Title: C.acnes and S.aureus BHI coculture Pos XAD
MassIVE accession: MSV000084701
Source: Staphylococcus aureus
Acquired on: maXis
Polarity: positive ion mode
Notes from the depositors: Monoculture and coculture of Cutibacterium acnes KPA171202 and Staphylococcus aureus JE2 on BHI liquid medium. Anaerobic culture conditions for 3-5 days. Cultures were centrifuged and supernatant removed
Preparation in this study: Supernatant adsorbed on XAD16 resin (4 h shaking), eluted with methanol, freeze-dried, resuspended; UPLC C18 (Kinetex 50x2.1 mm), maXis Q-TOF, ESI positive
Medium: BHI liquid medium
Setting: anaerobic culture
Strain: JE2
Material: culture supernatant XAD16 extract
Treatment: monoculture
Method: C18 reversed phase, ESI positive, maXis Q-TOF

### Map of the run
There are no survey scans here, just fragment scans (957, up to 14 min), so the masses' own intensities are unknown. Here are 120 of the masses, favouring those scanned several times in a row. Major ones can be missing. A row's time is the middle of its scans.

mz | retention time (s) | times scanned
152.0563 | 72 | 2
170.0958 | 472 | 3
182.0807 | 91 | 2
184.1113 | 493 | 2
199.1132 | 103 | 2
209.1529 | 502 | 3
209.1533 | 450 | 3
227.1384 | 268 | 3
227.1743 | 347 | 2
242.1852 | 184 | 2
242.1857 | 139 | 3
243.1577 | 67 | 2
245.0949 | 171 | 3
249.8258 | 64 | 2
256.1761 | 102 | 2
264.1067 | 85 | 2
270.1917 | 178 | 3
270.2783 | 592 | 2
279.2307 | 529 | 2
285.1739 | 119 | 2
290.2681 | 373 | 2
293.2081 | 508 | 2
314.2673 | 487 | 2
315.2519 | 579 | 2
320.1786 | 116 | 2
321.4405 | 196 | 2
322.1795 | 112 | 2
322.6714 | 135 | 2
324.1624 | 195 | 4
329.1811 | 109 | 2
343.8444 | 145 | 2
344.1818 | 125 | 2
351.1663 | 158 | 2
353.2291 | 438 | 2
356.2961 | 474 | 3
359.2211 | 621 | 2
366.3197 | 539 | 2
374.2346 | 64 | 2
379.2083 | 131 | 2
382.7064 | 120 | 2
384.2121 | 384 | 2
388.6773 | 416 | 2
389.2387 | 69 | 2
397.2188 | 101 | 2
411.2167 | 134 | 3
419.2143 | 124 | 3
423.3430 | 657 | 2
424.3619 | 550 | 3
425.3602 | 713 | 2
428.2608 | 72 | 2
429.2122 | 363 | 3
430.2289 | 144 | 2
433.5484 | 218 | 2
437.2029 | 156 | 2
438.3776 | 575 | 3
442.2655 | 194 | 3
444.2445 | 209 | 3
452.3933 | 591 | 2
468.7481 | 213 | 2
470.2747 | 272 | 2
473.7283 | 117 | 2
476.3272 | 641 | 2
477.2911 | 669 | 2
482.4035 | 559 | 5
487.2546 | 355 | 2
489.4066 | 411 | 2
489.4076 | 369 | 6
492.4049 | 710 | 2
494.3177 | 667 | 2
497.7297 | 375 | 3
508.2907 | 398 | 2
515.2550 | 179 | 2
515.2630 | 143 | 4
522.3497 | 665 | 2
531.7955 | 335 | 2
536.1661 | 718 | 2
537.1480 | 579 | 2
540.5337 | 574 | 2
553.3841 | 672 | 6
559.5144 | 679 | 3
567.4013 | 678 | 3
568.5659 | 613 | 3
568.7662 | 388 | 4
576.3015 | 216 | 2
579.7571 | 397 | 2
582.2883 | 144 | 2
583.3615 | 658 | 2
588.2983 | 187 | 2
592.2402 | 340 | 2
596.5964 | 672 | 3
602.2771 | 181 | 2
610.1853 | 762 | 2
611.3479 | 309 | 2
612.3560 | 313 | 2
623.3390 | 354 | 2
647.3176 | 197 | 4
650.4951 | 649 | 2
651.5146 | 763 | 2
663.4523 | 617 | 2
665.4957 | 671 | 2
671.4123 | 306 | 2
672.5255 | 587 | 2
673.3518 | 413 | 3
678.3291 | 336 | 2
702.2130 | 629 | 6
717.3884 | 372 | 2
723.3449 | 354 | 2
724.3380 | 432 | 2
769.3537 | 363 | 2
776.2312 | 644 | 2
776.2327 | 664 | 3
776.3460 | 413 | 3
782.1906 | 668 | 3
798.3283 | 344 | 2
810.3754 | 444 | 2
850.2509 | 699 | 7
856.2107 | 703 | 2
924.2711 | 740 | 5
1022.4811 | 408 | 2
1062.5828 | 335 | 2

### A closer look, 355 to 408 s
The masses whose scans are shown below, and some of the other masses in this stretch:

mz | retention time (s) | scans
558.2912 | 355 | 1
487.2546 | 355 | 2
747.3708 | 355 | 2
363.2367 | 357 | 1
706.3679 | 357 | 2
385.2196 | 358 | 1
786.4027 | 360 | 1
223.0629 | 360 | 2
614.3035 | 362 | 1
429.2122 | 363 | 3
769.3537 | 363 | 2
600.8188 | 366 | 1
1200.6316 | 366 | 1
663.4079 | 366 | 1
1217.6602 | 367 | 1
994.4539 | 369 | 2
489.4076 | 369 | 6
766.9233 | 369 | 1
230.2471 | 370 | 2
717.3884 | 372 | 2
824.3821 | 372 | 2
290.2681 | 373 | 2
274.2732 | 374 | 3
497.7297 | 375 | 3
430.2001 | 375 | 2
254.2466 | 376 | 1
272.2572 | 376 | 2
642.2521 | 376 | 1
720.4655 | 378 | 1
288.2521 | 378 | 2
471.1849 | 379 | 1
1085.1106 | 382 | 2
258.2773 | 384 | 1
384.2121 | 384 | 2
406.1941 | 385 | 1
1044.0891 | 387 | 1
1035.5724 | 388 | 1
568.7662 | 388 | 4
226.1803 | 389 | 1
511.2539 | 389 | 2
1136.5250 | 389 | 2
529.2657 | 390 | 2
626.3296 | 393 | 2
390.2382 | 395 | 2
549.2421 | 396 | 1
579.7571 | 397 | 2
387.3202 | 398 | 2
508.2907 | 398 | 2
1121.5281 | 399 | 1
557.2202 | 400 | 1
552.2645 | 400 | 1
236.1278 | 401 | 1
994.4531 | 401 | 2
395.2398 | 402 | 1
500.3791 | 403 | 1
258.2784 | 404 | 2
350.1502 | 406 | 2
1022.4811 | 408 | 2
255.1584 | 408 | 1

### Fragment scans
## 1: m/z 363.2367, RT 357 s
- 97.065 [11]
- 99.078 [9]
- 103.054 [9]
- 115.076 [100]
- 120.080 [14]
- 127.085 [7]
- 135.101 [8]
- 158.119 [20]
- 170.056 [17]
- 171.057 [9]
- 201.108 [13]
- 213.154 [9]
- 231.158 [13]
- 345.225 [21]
Mass differences fit H2O to 345.225. By mass alone: 135.101 C6H15O3+, 120.080 C8H10N+, 115.076 C6H11O2+, 103.054 C8H7+, 97.065 C6H9O+.

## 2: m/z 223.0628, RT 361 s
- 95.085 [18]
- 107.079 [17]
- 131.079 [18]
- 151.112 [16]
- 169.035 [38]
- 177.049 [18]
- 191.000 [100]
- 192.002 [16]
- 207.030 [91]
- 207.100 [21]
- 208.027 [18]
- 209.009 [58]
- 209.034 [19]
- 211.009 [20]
By mass alone: 95.085 C7H11+.

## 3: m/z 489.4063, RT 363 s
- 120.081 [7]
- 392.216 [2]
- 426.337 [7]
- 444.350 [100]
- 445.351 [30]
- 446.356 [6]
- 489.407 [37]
Mass differences fit C2H7N to 444.350. By mass alone: 120.081 C8H10N+.

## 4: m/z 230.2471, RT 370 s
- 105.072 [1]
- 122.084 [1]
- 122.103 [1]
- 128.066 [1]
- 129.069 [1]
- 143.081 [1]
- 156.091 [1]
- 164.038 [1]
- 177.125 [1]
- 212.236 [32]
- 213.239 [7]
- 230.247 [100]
Likely formula C14H31NO ([M+H]+, ion C14H32NO+).
Annotated peaks:
- 212.236 = C14H30N+ loss of H2O
- 230.247 = C14H32NO+ precursor

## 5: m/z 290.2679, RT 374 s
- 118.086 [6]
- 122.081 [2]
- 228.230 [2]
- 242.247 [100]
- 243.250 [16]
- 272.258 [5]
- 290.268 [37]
Likely formula C16H35NO3 ([M+H]+, ion C16H36NO3+). Likely class: Organonitrogen compounds.
Chance of each structure for C16H35NO3 [M+H]+:
- N,N-bis(2-hydroxyethyl)dodecan-1-amine oxide, CCCCCCCCCCCC[N+]([O-])(CCO)CCO, p=46%
- none of these, p=54%
Annotated peaks:
- 118.086 = C5H12NO2+
- 242.247 = C15H32NO+ loss of CH4O2
- 272.258 = C16H34NO2+ loss of H2O
- 290.268 = C16H36NO3+ precursor

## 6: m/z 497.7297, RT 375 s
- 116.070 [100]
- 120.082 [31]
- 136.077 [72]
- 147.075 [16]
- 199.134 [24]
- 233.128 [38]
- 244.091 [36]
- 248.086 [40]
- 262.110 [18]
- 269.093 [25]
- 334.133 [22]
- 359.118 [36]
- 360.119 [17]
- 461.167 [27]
By mass alone: 147.075 C5H11N2O3+, 116.070 C5H10NO2+.

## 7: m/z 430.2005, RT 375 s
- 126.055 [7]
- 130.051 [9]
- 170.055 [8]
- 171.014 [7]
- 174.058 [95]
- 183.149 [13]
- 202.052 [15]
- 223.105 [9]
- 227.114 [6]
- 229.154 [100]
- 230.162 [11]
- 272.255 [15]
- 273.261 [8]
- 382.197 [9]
Ion formula probably C19H32N3O6S+. This scan alone may not settle the call.
Annotated peaks:
- 126.055 = C6H8NO2+
- 170.055 = C6H8N3O3+
- 174.058 = C7H12NO2S+
- 183.149 = C10H19N2O+
- 202.052 = C8H12NO3S+
- 229.154 = C11H21N2O3+
- 382.197 = C18H28N3O6+ loss of CH4S

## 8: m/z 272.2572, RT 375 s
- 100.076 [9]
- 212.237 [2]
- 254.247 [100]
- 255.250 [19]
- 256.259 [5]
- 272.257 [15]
Likely formula C16H33NO2 ([M+H]+, ion C16H34NO2+).
Chance of each structure for C16H33NO2 [M+H]+:
- CCCCCCCCCCCCN1CCOC(O)C1 (in silico), p=11%
- none of these, p=89%
Annotated peaks:
- 100.076 = C5H10NO+
- 254.247 = C16H32NO+ loss of H2O
- 272.257 = C16H34NO2+ precursor

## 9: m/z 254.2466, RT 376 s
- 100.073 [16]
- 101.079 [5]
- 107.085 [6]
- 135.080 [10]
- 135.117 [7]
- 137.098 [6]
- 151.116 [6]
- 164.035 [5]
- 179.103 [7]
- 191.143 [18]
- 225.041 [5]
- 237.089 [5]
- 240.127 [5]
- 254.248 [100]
Composition C16H32NO+; not identified further. Another ion of the same compound would help confirm this.

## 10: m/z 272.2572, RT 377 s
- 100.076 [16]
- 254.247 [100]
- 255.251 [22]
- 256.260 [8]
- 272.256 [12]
Likely formula C16H33NO2 ([M+H]+, ion C16H34NO2+).
Chance of each structure for C16H33NO2 [M+H]+:
- CCCCCCCCCCCCN1CCOC(O)C1 (in silico), p=11%
- none of these, p=89%
Annotated peaks:
- 100.076 = C5H10NO+
- 254.247 = C16H32NO+ loss of H2O
- 272.256 = C16H34NO2+ precursor

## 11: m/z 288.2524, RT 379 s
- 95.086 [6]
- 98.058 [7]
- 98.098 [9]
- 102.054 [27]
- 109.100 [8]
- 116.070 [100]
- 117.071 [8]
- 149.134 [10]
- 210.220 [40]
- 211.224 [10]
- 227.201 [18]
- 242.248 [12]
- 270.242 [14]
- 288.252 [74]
Likely formula C16H33NO3 ([M+H]+, ion C16H34NO3+).
Chance of each structure for C16H33NO3 [M+H]+:
- 2-(dodecylamino)-3-hydroxybutanoic acid, CCCCCCCCCCCCNC(C(=O)O)C(C)O, p=15%
- none of these, p=85%
Annotated peaks:
- 95.086 = C7H11+
- 109.100 = C8H13+
- 116.070 = C5H10NO2+
- 210.220 = C14H28N+ loss of C2H6O3
- 227.201 = C14H27O2+ loss of C2H7NO
- 242.248 = C15H32NO+ loss of CH2O2
- 270.242 = C16H32NO2+ loss of H2O
- 288.252 = C16H34NO3+ precursor

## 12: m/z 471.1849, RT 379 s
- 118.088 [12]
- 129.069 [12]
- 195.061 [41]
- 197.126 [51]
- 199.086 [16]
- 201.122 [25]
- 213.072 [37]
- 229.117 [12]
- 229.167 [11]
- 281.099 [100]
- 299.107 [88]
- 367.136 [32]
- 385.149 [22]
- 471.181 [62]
No confident match or formula.

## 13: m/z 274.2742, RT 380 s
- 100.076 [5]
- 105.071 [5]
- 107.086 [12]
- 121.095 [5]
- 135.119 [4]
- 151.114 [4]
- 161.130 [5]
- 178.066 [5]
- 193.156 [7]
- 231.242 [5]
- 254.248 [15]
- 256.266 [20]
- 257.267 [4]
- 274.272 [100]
Ion formula probably C16H36NO2+.

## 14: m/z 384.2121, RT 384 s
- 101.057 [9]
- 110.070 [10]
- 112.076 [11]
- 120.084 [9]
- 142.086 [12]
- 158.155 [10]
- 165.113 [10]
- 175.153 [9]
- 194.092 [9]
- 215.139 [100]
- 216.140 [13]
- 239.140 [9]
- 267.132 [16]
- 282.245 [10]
Ion formula probably C18H30N3O6+.
Annotated peaks:
- 110.070 = C5H8N3+
- 112.076 = C6H10NO+
- 142.086 = C7H12NO2+
- 194.092 = C9H12N3O2+
- 215.139 = C10H19N2O3+
- 239.140 = C12H19N2O3+
- 267.132 = C13H19N2O4+

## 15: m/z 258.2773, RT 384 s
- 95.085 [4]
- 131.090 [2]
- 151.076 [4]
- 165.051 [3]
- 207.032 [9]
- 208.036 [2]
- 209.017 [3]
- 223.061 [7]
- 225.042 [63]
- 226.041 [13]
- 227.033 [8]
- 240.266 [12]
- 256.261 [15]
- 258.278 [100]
Likely siloxane background ion.

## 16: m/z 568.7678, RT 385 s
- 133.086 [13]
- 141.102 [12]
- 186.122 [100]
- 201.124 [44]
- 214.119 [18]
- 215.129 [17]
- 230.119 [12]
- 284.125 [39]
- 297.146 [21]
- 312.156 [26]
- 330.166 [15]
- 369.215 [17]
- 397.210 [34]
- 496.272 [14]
By mass alone: 141.102 C7H13N2O+, 133.086 C6H13O3+.

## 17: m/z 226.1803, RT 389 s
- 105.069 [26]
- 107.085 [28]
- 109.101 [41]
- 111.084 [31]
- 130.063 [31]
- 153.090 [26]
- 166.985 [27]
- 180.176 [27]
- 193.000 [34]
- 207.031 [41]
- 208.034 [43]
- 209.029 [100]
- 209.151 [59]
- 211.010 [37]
Ion formula probably C13H24NO2+.

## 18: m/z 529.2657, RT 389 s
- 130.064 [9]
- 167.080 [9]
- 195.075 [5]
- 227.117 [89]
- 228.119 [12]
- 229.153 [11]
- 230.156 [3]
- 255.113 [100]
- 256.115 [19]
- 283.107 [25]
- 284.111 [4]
Ion formula probably C27H37N4O7+. Another ion of the same compound would help confirm this.
Annotated peaks:
- 130.064 = C9H8N+
- 167.080 = C8H11N2O2+
- 195.075 = C9H11N2O3+
- 227.117 = C14H15N2O+
- 229.153 = C11H21N2O3+
- 255.113 = C15H15N2O2+
- 283.107 = C16H15N2O3+

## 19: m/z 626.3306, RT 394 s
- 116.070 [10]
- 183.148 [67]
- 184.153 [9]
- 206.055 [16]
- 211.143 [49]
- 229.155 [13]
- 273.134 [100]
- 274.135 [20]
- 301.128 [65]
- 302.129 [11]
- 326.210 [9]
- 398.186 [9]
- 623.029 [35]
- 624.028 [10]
Likely formula C31H43N7O7 ([M+H]+, ion C31H44N7O7+).
Annotated peaks:
- 116.070 = C5H10NO2+
- 183.148 = C10H19N2O+
- 206.055 = C9H8N3O3+
- 211.143 = C11H19N2O2+
- 229.155 = C11H21N2O3+
- 326.210 = C21H28NO2+

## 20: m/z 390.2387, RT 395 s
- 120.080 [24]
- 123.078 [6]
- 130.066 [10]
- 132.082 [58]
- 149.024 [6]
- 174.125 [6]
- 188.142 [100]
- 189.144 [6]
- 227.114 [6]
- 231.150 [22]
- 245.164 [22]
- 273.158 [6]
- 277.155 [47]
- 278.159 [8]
Ion formula probably C21H32N3O4+.
Annotated peaks:
- 120.080 = C8H10N+
- 188.142 = C13H18N+
- 231.150 = C14H19N2O+
- 245.164 = C15H21N2O+
- 273.158 = C16H21N2O2+
- 277.155 = C15H21N2O3+

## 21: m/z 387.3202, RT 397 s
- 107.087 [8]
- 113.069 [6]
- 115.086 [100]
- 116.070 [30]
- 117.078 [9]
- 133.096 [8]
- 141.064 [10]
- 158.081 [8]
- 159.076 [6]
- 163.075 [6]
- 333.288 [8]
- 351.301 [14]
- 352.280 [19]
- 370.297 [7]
[M+H]+ of C21H42N2O4; a weak lead is 3-hydroxyhexadecanoyl ornithine, CCCCCCCCCCCCCC(O)CC(=O)NC(CCCN)C(=O)O or something close to it. This scan alone may not settle the call.
Annotated peaks:
- 115.086 = C5H11N2O+
- 116.070 = C5H10NO2+
- 133.096 = C5H13N2O2+
- 158.081 = C7H12NO3+
- 159.076 = C6H11N2O3+
- 163.075 = C10H11O2+
- 333.288 = C21H37N2O+ loss of 3 H2O
- 351.301 = C21H39N2O2+ loss of 2 H2O

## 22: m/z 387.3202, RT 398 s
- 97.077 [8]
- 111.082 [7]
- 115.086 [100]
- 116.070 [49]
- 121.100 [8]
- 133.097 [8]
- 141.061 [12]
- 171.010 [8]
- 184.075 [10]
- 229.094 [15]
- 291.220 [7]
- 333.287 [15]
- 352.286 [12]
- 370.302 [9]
Likely formula C21H42N2O4 ([M+H]+, ion C21H43N2O4+). Likely class: Carboxylic acids and derivatives.
Annotated peaks:
- 115.086 = C5H11N2O+
- 116.070 = C5H10NO2+
- 121.100 = C9H13+
- 133.097 = C5H13N2O2+
- 333.287 = C21H37N2O+ loss of 3 H2O

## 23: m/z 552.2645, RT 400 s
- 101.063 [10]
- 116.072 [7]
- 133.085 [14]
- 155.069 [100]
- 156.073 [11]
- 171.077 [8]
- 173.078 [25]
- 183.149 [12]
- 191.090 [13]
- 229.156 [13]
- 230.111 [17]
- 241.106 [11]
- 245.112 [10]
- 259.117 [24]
Likely CC(O)CC(=O)OC(C)CC(=O)OC(C)CC(=O)OC(C)CC(=O)OC(C)CC(=O)OC(C)CC(=O)O (C24H38O13, [M+NH4]+). Likely class: Carboxylic acids and derivatives. Another ion of the same compound would help confirm this.
Annotated peaks:
- 133.085 = C6H13O3+
- 155.069 = C8H11O3+
- 191.090 = C8H15O5+
- 241.106 = C12H17O5+
- 259.117 = C12H19O6+

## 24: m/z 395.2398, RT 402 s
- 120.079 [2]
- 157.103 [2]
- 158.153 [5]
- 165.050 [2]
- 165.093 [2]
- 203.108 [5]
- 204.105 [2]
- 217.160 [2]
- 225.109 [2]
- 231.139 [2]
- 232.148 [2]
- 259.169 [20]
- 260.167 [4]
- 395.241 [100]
No annotation.

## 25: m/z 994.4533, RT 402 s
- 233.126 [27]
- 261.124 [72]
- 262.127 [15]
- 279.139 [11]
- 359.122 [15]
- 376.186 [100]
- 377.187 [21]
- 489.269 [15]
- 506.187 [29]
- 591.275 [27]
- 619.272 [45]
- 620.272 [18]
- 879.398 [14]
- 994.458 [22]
Ion formula probably C47H64N9O15+.
Annotated peaks:
- 233.126 = C9H13N8+
- 279.139 = C8H19N6O5+
- 994.458 = C47H64N9O15+ precursor

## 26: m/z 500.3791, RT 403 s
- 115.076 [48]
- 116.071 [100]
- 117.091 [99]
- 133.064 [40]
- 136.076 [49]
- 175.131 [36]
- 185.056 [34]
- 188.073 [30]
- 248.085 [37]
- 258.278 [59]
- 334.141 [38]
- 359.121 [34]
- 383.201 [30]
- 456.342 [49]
Ion formula probably C24H54NO9+.

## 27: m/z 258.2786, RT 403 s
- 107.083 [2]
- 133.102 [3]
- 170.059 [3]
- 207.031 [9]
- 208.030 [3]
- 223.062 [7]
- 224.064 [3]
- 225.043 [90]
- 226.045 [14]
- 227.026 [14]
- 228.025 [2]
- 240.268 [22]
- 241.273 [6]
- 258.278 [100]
Likely siloxane background ion.

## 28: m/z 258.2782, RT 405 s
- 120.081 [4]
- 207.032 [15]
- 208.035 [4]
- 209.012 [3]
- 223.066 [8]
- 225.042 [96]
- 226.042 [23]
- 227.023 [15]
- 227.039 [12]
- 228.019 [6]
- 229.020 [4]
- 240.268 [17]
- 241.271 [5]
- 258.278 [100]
Likely siloxane background ion.

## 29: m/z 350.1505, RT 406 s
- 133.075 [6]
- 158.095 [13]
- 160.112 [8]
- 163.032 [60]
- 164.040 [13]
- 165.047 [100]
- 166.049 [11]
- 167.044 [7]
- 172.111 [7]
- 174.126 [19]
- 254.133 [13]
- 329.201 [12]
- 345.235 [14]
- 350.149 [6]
By mass alone: 160.112 C11H14N+, 158.095 C11H12N+, 133.075 C8H9N2+.

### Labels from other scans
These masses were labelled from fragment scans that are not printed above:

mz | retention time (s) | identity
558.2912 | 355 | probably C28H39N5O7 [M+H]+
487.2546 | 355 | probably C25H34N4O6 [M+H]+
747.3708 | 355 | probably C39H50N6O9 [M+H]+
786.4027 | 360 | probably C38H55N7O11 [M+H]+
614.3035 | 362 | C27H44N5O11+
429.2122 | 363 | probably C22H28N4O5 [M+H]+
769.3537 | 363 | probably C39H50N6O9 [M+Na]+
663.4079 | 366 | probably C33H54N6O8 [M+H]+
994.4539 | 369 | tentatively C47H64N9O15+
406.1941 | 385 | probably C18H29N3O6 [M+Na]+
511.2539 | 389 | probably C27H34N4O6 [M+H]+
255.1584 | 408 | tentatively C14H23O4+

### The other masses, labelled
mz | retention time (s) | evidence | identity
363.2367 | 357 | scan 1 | unknown
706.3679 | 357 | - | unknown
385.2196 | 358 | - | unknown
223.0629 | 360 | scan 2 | unknown
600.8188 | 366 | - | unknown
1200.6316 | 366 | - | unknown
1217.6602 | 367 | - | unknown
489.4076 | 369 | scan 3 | unknown
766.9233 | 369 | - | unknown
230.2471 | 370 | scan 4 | probably C14H31NO [M+H]+
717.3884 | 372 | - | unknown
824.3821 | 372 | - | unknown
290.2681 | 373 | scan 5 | probably C16H35NO3 [M+H]+
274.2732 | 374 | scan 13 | tentatively C16H36NO2+
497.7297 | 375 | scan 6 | unknown
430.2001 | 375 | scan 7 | tentatively C19H32N3O6S+
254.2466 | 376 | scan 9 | probably C16H32NO+
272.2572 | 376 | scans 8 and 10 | probably C16H33NO2 [M+H]+
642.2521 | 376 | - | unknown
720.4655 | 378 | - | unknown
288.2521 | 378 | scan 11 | probably C16H33NO3 [M+H]+
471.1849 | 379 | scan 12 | unknown
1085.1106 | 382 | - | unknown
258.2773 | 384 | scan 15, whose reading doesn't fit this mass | unknown
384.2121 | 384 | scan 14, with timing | probably [M+H]+ of the molecule that gives 406.1941 (C18H29N3O6)
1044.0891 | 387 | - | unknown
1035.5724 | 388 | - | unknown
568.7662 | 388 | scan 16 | unknown
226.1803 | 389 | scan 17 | tentatively C13H24NO2+
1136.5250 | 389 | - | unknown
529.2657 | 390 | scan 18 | tentatively C27H37N4O7+
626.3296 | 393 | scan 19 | probably C31H43N7O7 [M+H]+
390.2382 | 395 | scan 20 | tentatively C21H32N3O4+
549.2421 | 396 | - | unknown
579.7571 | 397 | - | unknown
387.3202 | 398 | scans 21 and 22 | tentatively 3-hydroxyhexadecanoyl ornithine or an isomer, C21H42N2O4 [M+H]+
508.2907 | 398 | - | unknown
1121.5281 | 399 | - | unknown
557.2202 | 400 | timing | probably [M+Na]+ of the molecule that gives 552.2645 (C24H38O13), usually a lab contaminant
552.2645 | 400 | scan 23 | likely CC(O)CC(=O)OC(C)CC(=O)OC(C)CC(=O)OC(C)CC(=O)OC(C)CC(=O)OC(C)CC(=O)O, C24H38O13 [M+NH4]+, usually a lab contaminant
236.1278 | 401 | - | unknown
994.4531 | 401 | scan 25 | tentatively C47H64N9O15+
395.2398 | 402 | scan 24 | unknown
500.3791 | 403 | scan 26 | tentatively C24H54NO9+
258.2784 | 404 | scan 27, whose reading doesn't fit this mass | unknown
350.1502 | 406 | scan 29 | unknown
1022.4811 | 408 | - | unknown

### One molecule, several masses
- At 385 s, 2 masses probably come from one molecule, C18H29N3O6: 406.1941 [M+Na]+ and 384.2121 [M+H]+.
- At 400 s, 2 masses probably come from one molecule, likely CC(O)CC(=O)OC(C)CC(=O)OC(C)CC(=O)OC(C)CC(=O)OC(C)CC(=O)OC(C)CC(=O)O (C24H38O13), usually a lab contaminant: 552.2645 [M+NH4]+ and 557.2202 [M+Na]+.